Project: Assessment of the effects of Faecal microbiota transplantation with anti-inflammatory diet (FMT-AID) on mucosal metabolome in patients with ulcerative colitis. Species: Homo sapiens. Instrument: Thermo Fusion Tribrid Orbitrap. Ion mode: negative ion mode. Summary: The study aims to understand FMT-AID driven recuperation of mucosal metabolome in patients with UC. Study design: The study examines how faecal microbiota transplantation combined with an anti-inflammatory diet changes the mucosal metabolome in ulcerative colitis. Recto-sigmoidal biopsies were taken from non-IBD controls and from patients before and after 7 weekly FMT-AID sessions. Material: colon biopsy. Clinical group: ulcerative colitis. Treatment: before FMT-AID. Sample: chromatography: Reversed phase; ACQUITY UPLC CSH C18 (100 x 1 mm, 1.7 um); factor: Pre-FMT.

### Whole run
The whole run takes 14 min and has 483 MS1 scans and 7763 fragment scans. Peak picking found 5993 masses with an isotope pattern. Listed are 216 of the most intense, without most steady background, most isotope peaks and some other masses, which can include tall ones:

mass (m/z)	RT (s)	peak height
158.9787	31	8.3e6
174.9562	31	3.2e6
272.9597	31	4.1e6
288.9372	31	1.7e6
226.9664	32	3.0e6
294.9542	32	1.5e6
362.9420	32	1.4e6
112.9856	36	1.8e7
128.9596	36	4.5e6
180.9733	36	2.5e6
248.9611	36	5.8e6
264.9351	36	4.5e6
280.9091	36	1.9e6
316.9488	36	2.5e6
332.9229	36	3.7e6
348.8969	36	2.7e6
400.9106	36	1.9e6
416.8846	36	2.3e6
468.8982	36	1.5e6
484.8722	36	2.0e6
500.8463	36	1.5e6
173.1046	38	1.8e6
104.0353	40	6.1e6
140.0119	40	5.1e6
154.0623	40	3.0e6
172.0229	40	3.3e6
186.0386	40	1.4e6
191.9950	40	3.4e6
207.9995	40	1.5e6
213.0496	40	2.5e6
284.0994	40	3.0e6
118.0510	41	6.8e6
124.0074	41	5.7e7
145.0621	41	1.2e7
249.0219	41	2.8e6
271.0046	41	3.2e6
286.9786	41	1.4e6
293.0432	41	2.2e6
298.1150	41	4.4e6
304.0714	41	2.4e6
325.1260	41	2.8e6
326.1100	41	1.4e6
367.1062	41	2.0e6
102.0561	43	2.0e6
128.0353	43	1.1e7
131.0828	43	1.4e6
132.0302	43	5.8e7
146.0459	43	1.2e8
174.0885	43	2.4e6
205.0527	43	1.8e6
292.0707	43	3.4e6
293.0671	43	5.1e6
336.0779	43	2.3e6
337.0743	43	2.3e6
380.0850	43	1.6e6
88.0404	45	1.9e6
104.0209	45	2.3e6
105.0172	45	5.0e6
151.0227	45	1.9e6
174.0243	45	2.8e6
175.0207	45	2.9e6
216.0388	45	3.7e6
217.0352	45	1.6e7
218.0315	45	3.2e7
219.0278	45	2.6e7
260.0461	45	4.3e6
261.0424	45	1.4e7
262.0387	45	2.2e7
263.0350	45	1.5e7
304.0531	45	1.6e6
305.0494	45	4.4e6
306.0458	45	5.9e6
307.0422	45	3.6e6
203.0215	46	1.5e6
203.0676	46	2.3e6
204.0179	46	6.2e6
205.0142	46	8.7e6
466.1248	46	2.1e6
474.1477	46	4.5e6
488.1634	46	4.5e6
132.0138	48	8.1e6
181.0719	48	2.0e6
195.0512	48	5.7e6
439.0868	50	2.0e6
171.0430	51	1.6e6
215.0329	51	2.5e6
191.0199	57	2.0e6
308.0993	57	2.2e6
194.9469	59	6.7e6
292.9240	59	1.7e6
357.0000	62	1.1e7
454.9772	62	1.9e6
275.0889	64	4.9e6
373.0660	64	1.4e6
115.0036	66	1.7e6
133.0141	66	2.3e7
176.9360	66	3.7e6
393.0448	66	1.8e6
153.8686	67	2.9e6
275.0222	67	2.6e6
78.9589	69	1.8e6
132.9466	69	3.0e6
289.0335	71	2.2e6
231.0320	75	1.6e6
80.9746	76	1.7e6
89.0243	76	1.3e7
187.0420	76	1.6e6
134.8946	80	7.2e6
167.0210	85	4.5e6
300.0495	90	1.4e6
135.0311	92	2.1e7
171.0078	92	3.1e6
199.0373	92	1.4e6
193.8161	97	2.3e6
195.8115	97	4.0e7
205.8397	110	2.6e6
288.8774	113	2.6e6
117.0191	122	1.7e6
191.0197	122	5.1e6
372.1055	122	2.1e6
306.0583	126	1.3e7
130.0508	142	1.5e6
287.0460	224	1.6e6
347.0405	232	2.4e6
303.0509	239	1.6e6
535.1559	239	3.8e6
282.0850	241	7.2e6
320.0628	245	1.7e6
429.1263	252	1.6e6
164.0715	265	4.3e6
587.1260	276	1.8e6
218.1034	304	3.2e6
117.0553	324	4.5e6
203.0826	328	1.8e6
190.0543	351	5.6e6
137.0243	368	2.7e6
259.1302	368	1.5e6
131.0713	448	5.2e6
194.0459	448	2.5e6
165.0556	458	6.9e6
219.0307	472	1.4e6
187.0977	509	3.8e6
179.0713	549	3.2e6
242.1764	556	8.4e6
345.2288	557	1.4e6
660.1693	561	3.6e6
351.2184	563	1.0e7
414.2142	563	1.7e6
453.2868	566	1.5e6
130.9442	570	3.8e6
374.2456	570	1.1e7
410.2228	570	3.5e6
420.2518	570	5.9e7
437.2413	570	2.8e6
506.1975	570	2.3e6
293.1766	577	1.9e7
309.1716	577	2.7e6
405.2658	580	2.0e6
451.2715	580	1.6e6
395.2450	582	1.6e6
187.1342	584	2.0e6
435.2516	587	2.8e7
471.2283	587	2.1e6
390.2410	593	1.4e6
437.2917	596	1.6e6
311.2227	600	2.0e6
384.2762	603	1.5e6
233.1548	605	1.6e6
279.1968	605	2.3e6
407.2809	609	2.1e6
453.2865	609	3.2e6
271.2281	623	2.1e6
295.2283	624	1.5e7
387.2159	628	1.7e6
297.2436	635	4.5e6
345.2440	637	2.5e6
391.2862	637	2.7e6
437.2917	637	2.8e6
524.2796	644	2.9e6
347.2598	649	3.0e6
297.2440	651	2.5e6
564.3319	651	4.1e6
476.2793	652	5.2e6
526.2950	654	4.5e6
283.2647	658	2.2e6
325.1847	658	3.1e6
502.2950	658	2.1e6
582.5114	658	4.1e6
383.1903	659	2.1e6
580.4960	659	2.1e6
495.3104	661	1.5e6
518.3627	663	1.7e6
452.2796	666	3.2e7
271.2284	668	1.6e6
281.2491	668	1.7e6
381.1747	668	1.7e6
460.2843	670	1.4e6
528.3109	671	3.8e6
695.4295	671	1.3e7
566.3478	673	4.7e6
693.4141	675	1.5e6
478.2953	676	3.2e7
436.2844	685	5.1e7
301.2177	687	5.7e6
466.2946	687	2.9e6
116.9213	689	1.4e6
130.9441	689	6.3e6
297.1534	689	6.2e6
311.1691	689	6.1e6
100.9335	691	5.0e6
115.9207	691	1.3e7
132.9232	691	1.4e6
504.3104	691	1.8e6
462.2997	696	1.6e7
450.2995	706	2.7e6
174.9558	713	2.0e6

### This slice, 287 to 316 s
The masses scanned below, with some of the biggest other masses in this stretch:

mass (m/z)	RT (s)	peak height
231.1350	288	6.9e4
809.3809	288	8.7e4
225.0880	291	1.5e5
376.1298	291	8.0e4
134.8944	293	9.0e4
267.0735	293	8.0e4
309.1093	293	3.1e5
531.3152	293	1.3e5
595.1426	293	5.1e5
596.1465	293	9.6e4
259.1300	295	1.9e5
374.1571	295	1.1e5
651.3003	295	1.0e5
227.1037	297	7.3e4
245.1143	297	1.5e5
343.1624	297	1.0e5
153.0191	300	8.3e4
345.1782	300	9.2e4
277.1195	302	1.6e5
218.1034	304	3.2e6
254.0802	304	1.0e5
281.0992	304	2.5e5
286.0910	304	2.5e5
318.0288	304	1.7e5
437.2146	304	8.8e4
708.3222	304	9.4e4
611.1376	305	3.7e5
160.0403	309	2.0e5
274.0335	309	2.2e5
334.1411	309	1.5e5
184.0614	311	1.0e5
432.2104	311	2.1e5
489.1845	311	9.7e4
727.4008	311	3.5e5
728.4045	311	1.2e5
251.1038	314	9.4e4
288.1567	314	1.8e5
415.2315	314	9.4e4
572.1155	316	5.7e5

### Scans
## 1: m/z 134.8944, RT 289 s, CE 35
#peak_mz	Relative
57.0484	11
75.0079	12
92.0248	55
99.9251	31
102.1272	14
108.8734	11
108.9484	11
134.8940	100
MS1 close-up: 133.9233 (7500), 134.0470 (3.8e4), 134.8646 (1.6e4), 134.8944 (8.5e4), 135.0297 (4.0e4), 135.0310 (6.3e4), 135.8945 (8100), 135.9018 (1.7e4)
Formula: undetermined. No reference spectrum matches. The spectrum may be mixed.

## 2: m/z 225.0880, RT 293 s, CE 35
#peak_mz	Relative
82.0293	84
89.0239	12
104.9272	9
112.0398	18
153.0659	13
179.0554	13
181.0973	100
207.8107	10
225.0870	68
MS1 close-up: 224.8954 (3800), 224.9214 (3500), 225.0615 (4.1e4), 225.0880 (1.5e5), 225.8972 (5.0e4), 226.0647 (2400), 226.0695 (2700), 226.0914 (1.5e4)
Likely formula C10H14N2O4 ([M-H]-, ion C10H13N2O4-). (p = 0.93). Class: Carboxylic acids and derivatives.
Peaks: m/z 82.0293 C4H4NO-; m/z 89.0239 C3H5O3-; m/z 112.0398 C5H6NO2-; m/z 153.0659 C7H9N2O2- loss of C3H4O2; m/z 181.0973 C9H13N2O2- loss of CO2; m/z 225.0870 C10H13N2O4- precursor
Candidates for C10H14N2O4 [M-H]-, with the chance of each: 45% PyroGlu-Pro, O=C1CCC(C(=O)N2CCCC2C(=O)O)N1; 9% O=C(O)C1CCC(=O)N1C(=O)C1CCCN1; 5% CC1NC(C(=O)N2CCCC2C(=O)O)=CO1; 4% Cc1ocnc1C(=O)NC(C(=O)O)C(C)C; 4% Cc1coc(C(=O)NC(C(=O)O)C(C)C)n1; 33% not listed

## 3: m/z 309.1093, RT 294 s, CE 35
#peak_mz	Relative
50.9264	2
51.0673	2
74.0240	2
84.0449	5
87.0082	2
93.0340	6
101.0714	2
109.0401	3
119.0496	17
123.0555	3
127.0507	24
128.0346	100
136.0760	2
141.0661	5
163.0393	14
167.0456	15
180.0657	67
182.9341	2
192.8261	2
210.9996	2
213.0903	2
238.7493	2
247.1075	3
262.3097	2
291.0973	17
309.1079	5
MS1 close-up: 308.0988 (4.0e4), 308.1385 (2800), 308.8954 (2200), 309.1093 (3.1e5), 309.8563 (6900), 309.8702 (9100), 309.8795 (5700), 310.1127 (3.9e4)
Putatively Glutamyltyrosine (C14H18N2O6, [M-H]-): NC(CCC(=O)NC(Cc1ccc(O)cc1)C(=O)O)C(=O)O. Class: Organic acids and derivatives > Carboxylic acids and derivatives.
Peaks: m/z 93.0340 C6H5O- (*c1ccc(O)cc1); m/z 101.0714 C4H9N2O-; m/z 109.0401 C5H5N2O-; m/z 119.0496 C8H7O-; m/z 123.0555 C6H7N2O-; m/z 127.0507 C5H7N2O2-; m/z 128.0346 C5H6NO3- (*C(=O)CCC(N)C(=O)O); m/z 141.0661 C6H9N2O2-; m/z 163.0393 C9H7O3- (*C(Cc1ccc(O)cc1)C(=O)O); m/z 167.0456 C7H7N2O3-; m/z 180.0657 C9H10NO3- (*NC(Cc1ccc(O)cc1)C(=O)O); m/z 247.1075 C13H15N2O3- loss of CH2O3; m/z 291.0973 C14H15N2O5- loss of H2O; m/z 309.1079 C14H17N2O6- precursor

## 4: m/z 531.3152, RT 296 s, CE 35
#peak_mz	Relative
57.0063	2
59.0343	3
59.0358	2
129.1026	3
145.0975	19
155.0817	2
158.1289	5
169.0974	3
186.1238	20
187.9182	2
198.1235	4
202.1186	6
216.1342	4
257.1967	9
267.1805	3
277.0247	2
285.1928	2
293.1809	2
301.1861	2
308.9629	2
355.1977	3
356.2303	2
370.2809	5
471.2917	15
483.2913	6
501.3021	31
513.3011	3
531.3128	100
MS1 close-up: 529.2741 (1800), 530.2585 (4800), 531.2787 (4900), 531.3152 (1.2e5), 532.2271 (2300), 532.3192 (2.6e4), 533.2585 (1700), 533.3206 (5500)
Composition C23H43N6O8-; not identified further. (p = 0.99). Class: Polypeptides.
Peaks: m/z 129.1026 C6H13N2O-; m/z 145.0975 C6H13N2O2-; m/z 155.0817 C7H11N2O2-; m/z 158.1289 C7H16N3O-; m/z 169.0974 C8H13N2O2-; m/z 186.1238 C8H16N3O2-; m/z 198.1235 C9H16N3O2-; m/z 202.1186 C8H16N3O3-; m/z 216.1342 C9H18N3O3-; m/z 257.1967 C12H25N4O2-; m/z 293.1809 C11H25N4O5-; m/z 301.1861 C13H25N4O4-; m/z 355.1977 C16H27N4O5-; m/z 370.2809 C18H36N5O3-; m/z 471.2917 C21H39N6O6- loss of C2H4O2; m/z 483.2913 C22H39N6O6- loss of CH4O2; m/z 501.3021 C22H41N6O7- loss of CH2O; m/z 513.3011 C23H41N6O7- loss of H2O; m/z 531.3128 C23H43N6O8- precursor

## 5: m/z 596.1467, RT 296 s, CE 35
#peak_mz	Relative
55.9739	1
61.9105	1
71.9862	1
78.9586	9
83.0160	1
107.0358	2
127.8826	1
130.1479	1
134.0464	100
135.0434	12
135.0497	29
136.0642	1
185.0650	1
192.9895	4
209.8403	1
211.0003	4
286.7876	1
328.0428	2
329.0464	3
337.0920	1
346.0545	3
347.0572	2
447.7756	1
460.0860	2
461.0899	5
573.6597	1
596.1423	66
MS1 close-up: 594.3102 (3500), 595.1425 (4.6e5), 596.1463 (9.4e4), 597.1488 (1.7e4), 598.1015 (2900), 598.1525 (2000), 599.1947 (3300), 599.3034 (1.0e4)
Tentatively Nc1ncnc2c1ncn2C1OC(COP(=O)(O)OC2C(CO)OC(n3cnc4c(N)ncnc43)C2O)C(O)C1O or a related isomer (C20H25N10O10P, [M-H]-). (p = 0.52) Class: Purine nucleotides. The selected precursor is its M+1 isotope peak.

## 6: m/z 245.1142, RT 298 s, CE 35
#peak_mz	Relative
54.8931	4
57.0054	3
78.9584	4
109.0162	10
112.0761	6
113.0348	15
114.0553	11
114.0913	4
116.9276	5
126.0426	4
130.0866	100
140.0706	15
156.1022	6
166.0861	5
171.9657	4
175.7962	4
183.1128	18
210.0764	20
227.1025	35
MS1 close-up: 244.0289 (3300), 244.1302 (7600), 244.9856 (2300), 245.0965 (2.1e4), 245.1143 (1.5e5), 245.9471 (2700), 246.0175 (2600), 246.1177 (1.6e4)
Likely formula C10H18N2O5 ([M-H]-, ion C10H17N2O5-). (p = 0.98). Class: Carboxylic acids and derivatives.
Peaks: m/z 112.0761 C6H10NO-; m/z 113.0348 C4H5N2O2-; m/z 114.0553 C5H8NO2-; m/z 114.0913 C6H12NO-; m/z 130.0866 C6H12NO2-; m/z 140.0706 C7H10NO2-; m/z 156.1022 C8H14NO2- loss of C2H3NO3; m/z 166.0861 C9H12NO2- loss of CH5NO3; m/z 183.1128 C9H15N2O2- loss of CH2O3; m/z 210.0764 C10H12NO4- loss of H2O + NH3; m/z 227.1025 C10H15N2O4- loss of H2O
Candidates for C10H18N2O5 [M-H]-, with the chance of each: 16% aspartylleucine, CC(C)CC(NC(=O)C(N)CC(=O)O)C(=O)O; 14% Asp-Ile, CCC(C)C(NC(=O)C(N)CC(=O)O)C(=O)O; 70% not listed

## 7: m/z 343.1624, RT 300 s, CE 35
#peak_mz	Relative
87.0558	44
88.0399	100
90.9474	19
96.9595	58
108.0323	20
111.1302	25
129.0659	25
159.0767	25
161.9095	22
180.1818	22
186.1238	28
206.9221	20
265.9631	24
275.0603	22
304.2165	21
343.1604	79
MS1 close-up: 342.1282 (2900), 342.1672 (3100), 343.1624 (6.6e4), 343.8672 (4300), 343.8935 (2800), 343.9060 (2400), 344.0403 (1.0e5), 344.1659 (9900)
Tentative composition C14H23N4O6-. (p = 0.54).
Peaks: m/z 87.0558 C3H7N2O-; m/z 88.0399 C3H6NO2-; m/z 108.0323 C5H4N2O-•; m/z 129.0659 C5H9N2O2-; m/z 159.0767 C6H11N2O3-; m/z 186.1238 C8H16N3O2-; m/z 343.1604 C14H23N4O6- precursor
Candidates for C14H24N4O6 [M-H]-, with the chance of each: 29% CC(=O)NC(C)C(=O)NC(C)C(=O)NC(C)C(=O)NC(C)C(=O)O; 3% CC(NC(=O)C(C)NC(=O)C(C)NC(=O)C1CC(O)CN1)C(=O)O (in silico); 68% not listed

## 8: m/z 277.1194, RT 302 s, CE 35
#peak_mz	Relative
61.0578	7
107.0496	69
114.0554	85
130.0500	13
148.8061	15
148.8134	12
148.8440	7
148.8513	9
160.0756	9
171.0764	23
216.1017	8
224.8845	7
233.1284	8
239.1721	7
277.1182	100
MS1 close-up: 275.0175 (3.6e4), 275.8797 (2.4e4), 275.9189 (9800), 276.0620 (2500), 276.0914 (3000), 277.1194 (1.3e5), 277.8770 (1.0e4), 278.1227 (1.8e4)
Composition C14H17N2O4-; not identified further. (p = 1.00). Class: Carboxylic acids and derivatives.
Peaks: m/z 107.0496 C7H7O-; m/z 114.0554 C5H8NO2-; m/z 130.0500 C5H8NO3-; m/z 160.0756 C10H10NO-; m/z 171.0764 C7H11N2O3-; m/z 216.1017 C13H14NO2- loss of CH3NO2; m/z 233.1284 C13H17N2O2- loss of CO2; m/z 277.1182 C14H17N2O4- precursor

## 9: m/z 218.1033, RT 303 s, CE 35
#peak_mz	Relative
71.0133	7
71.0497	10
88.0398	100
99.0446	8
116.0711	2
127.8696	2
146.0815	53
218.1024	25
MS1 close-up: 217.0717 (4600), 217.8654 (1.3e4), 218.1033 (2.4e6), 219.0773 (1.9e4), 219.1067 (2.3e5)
[M-H]- of pantothenic acid (C9H17NO5); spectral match. CC(C)(CO)C(O)C(=O)NCCC(=O)O. Compound class: Organic oxygen compounds / Organooxygen compounds.
Peaks: m/z 71.0133 C3H3O2-; m/z 71.0497 C4H7O- (*C(C)(C)CO); m/z 88.0398 C3H6NO2-; m/z 99.0446 C5H7O2-; m/z 116.0711 C5H10NO2-; m/z 146.0815 C6H12NO3- (*NC(=O)C(O)C(C)(C)CO); m/z 218.1024 C9H16NO5- precursor

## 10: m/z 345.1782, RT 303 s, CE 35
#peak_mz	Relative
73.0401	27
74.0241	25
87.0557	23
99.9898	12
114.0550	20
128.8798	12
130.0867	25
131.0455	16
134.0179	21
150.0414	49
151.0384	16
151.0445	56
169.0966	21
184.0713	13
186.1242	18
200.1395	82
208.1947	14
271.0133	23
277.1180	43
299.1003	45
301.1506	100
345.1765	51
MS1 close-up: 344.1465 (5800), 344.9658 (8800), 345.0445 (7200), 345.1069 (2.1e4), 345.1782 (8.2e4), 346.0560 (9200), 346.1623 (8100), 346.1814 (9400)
Likely formula C14H26N4O6 ([M-H]-, ion C14H25N4O6-). (p = 0.95). Class: Polypeptides.
Peaks: m/z 73.0401 C2H5N2O-; m/z 74.0241 C2H4NO2-; m/z 87.0557 C3H7N2O-; m/z 114.0550 C5H8NO2-; m/z 130.0867 C6H12NO2-; m/z 131.0455 C4H7N2O3-; m/z 151.0384 C8H7O3-; m/z 169.0966 C8H13N2O2-; m/z 184.0713 C7H10N3O3-; m/z 186.1242 C8H16N3O2-; m/z 200.1395 C9H18N3O2-; m/z 301.1506 C12H21N4O5- loss of C2H4O; m/z 345.1765 C14H25N4O6- precursor

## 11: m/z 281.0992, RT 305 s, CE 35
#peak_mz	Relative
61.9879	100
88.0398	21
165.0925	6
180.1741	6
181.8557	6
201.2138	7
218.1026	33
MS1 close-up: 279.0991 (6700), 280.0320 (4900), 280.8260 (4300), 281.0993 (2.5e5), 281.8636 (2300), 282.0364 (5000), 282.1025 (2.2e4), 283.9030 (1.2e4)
Appears at about the same time as scan 9, and together they fit one molecule, C9H17NO5, as [M-H]- there and [M+NO3]- here. So this ion is probably C9H17N2O8-.
Peaks: m/z 88.0398 C3H6NO2-

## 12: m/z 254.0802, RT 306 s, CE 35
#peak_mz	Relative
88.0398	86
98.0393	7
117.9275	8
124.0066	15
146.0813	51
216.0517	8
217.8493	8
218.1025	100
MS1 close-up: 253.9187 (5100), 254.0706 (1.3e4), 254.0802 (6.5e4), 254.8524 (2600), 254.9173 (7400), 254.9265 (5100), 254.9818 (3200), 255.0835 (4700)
Appears at about the same time as scan 9, and the two masses fit one molecule, C9H17NO5, as [M-H]- there and [M+Cl]- here. C9H17NO5, seen as [M+Cl]-; assigned to pantothenic acid, CC(C)(CO)C(O)C(=O)NCCC(=O)O. (p = 0.95). Class: Organooxygen compounds.
Peaks: m/z 88.0398 C3H6NO2-; m/z 146.0813 C6H12NO3- (*NC(=O)C(O)C(C)(C)CO); m/z 218.1025 C9H16NO5- loss of HCl
Candidates for C9H17NO5 [M+Cl]-, with the chance of each: 95% pantothenic acid, CC(C)(CO)C(O)C(=O)NCCC(=O)O; 5% not listed

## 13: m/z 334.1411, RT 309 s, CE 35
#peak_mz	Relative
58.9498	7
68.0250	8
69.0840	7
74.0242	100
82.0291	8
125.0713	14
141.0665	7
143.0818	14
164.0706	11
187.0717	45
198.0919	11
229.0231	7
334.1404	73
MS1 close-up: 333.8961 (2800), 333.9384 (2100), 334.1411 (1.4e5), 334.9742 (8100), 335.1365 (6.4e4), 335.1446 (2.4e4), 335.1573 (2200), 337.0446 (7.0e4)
Tentative composition C16H20N3O5-. (p = 0.74).
Peaks: m/z 74.0242 C2H4NO2-; m/z 82.0291 C4H4NO-; m/z 125.0713 C6H9N2O-; m/z 141.0665 C6H9N2O2-; m/z 143.0818 C6H11N2O2-; m/z 164.0706 C9H10NO2-; m/z 187.0717 C7H11N2O4-; m/z 198.0919 C13H12NO-; m/z 334.1404 C16H20N3O5- precursor
Candidates for C16H21N3O5 [M-H]-, with the chance of each: 13% Tyr-Pro-Gly, NC(Cc1ccc(O)cc1)C(=O)N1CCCC1C(=O)NCC(=O)O; 11% NC(Cc1ccccc1)C(=O)N1CC(O)CC1C(=O)NCC(=O)O (in silico); 76% not listed

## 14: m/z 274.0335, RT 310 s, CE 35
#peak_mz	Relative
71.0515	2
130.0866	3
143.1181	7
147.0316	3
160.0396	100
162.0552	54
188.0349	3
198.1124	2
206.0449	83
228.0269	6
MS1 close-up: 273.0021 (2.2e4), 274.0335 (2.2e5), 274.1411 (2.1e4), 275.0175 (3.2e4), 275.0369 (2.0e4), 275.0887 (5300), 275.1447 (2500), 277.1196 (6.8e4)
Composition C11H9NNaO6-; not identified further. Another ion of the same compound would help confirm this. (p = 0.96).
Peaks: m/z 160.0396 C9H6NO2-; m/z 162.0552 C9H8NO2-; m/z 206.0449 C10H8NO4- loss of CHNaO2; m/z 228.0269 C10H7NNaO4- loss of CH2O2

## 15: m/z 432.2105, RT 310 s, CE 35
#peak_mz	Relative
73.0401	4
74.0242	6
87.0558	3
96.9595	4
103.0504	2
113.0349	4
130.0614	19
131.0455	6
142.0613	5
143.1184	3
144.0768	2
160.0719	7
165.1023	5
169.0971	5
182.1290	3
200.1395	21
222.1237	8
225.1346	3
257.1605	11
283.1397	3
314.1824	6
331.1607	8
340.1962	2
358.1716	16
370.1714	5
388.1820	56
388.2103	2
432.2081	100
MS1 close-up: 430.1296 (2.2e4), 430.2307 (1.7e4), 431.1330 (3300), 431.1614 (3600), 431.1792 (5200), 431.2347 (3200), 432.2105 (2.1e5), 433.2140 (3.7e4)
Composition C17H30N5O8-; not identified further. (p = 0.99).
Peaks: m/z 73.0401 C2H5N2O-; m/z 74.0242 C2H4NO2-; m/z 87.0558 C3H7N2O-; m/z 103.0504 C3H7N2O2-; m/z 113.0349 C4H5N2O2-; m/z 130.0614 C4H8N3O2-; m/z 131.0455 C4H7N2O3-; m/z 142.0613 C5H8N3O2-; m/z 143.1184 C7H15N2O-; m/z 144.0768 C5H10N3O2-; m/z 160.0719 C5H10N3O3-; m/z 165.1023 C9H13N2O-; m/z 169.0971 C8H13N2O2-; m/z 182.1290 C9H16N3O-; m/z 200.1395 C9H18N3O2-; m/z 222.1237 C11H16N3O2-; m/z 225.1346 C10H17N4O2-; m/z 257.1605 C11H21N4O3-; m/z 283.1397 C12H19N4O4-; m/z 314.1824 C13H24N5O4-; m/z 331.1607 C13H23N4O6-; m/z 358.1716 C14H24N5O6- loss of C3H6O2; m/z 370.1714 C15H24N5O6- loss of C2H6O2; m/z 388.1820 C15H26N5O7- loss of C2H4O; m/z 432.2081 C17H30N5O8- precursor

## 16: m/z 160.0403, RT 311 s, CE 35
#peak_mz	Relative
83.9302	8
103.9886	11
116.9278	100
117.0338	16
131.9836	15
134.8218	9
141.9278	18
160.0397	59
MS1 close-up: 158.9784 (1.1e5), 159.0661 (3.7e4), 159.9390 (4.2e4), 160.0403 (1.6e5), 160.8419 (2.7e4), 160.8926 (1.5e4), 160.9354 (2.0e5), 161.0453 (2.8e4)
Elutes with scan 14, which has this ion among its fragments, so it may be a piece broken off in the ion source. Without that clue: Reads as inorganic or metal-containing ion. (p = 0.80)

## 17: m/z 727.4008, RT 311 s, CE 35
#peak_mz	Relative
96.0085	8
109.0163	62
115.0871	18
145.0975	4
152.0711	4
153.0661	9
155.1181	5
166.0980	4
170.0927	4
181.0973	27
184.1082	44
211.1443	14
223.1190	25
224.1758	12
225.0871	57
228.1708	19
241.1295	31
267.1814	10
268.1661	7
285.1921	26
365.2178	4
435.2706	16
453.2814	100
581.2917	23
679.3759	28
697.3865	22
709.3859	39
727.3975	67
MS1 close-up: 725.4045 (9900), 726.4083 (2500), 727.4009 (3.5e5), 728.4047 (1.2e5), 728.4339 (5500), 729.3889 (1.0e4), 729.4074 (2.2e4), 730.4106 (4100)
Likely formula C32H56N8O11 ([M-H]-, ion C32H55N8O11-). (p = 0.95). Class: Polypeptides.
Peaks: m/z 96.0085 C4H2NO2-; m/z 109.0163 C5H3NO2-•; m/z 115.0871 C5H11N2O-; m/z 145.0975 C6H13N2O2-; m/z 153.0661 C7H9N2O2-; m/z 155.1181 C8H15N2O-; m/z 170.0927 C7H12N3O2-; m/z 181.0973 C9H13N2O2-; m/z 184.1082 C8H14N3O2-; m/z 211.1443 C11H19N2O2-; m/z 223.1190 C10H15N4O2-; m/z 224.1758 C12H22N3O-; m/z 225.0871 C10H13N2O4-; m/z 228.1708 C11H22N3O2-; m/z 241.1295 C10H17N4O3-; m/z 267.1814 C13H23N4O2-; m/z 268.1661 C13H22N3O3-; m/z 285.1921 C13H25N4O3-; m/z 435.2706 C21H35N6O4-; m/z 453.2814 C21H37N6O5-; m/z 679.3759 C31H51N8O9- loss of CH4O2; m/z 697.3865 C31H53N8O10- loss of CH2O; m/z 709.3859 C32H53N8O10- loss of H2O; m/z 727.3975 C32H55N8O11- precursor
Candidates for C32H56N8O11 [M-H]-, with the chance of each: 11% CC(C)CC(NC(=O)C(N)C(C)C)C(=O)NC(CO)C(=O)N1CCCC1C(=O)NC(C)C(=O)NC(CC(=O)O)C(=O)NC(CCCCN)C(=O)O; 89% not listed

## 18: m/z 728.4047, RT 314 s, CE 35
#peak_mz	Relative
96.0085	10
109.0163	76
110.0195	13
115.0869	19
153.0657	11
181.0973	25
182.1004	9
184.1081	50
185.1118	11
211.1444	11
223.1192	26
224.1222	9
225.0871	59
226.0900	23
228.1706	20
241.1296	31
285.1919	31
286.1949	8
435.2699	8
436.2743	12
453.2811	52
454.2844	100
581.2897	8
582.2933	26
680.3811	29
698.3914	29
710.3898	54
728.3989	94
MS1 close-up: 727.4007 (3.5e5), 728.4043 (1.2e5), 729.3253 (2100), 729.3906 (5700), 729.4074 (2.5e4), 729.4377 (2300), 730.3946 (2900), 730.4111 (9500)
Likely formula C32H56N8O11 ([M-H]-, ion C32H55N8O11-). The selected precursor is its M+1 isotope peak. (p = 0.89)

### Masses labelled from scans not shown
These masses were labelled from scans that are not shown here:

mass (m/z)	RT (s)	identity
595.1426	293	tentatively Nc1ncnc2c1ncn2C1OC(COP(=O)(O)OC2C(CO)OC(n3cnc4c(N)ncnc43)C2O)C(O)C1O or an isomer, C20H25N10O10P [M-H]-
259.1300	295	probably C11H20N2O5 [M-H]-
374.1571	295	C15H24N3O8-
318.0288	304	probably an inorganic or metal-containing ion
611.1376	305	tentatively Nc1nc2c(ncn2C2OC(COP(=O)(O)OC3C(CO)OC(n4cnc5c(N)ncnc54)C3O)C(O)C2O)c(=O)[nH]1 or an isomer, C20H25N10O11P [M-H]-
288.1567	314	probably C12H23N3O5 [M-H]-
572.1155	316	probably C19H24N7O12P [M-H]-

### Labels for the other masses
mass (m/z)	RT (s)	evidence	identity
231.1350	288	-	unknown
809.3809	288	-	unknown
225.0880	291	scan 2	probably C10H14N2O4 [M-H]-
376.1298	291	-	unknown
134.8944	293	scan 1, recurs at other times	unknown (perhaps background, or a peak's tail)
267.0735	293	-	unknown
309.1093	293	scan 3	putatively Glutamyltyrosine, C14H18N2O6 [M-H]-
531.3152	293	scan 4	C23H43N6O8-
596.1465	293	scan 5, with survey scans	probably an isotope peak of 595.1426
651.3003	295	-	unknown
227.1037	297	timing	probably [M-H-H2O]- of the molecule that gives 245.1143 (C10H18N2O5)
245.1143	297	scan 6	probably C10H18N2O5 [M-H]-
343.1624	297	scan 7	tentatively C14H23N4O6-
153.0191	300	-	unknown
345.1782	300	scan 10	probably C14H26N4O6 [M-H]-
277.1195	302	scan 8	C14H17N2O4-
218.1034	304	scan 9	putatively pantothenic acid, C9H17NO5 [M-H]-
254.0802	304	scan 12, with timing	probably [M+Cl]- of the molecule that gives 218.1034 (putatively pantothenic acid)
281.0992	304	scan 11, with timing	probably [M+NO3]- of the molecule that gives 218.1034 (putatively pantothenic acid)
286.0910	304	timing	probably [M-H+HCOONa]- of the molecule that gives 218.1034 (putatively pantothenic acid)
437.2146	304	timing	probably [2M-H]- of the molecule that gives 218.1034 (putatively pantothenic acid)
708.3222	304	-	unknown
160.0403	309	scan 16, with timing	probably an in-source fragment of the molecule that gives 274.0335 (C11H9NNaO6-)
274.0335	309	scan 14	probably C11H9NNaO6-
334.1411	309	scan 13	tentatively C16H20N3O5-
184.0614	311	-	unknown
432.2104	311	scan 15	C17H30N5O8-
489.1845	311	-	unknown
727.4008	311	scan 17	probably C32H56N8O11 [M-H]-
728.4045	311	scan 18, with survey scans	probably an isotope peak of 727.4008
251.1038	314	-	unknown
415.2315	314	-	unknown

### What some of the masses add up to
- At 297 s, 2 masses probably come from one molecule, C10H18N2O5: 245.1143 [M-H]- and 227.1037 [M-H-H2O]-.
- At 304 s, 5 masses probably come from one molecule, putatively pantothenic acid (C9H17NO5): 218.1034 [M-H]-, 254.0802 [M+Cl]-, 281.0992 [M+NO3]-, 286.0910 [M-H+HCOONa]- and 437.2146 [2M-H]-.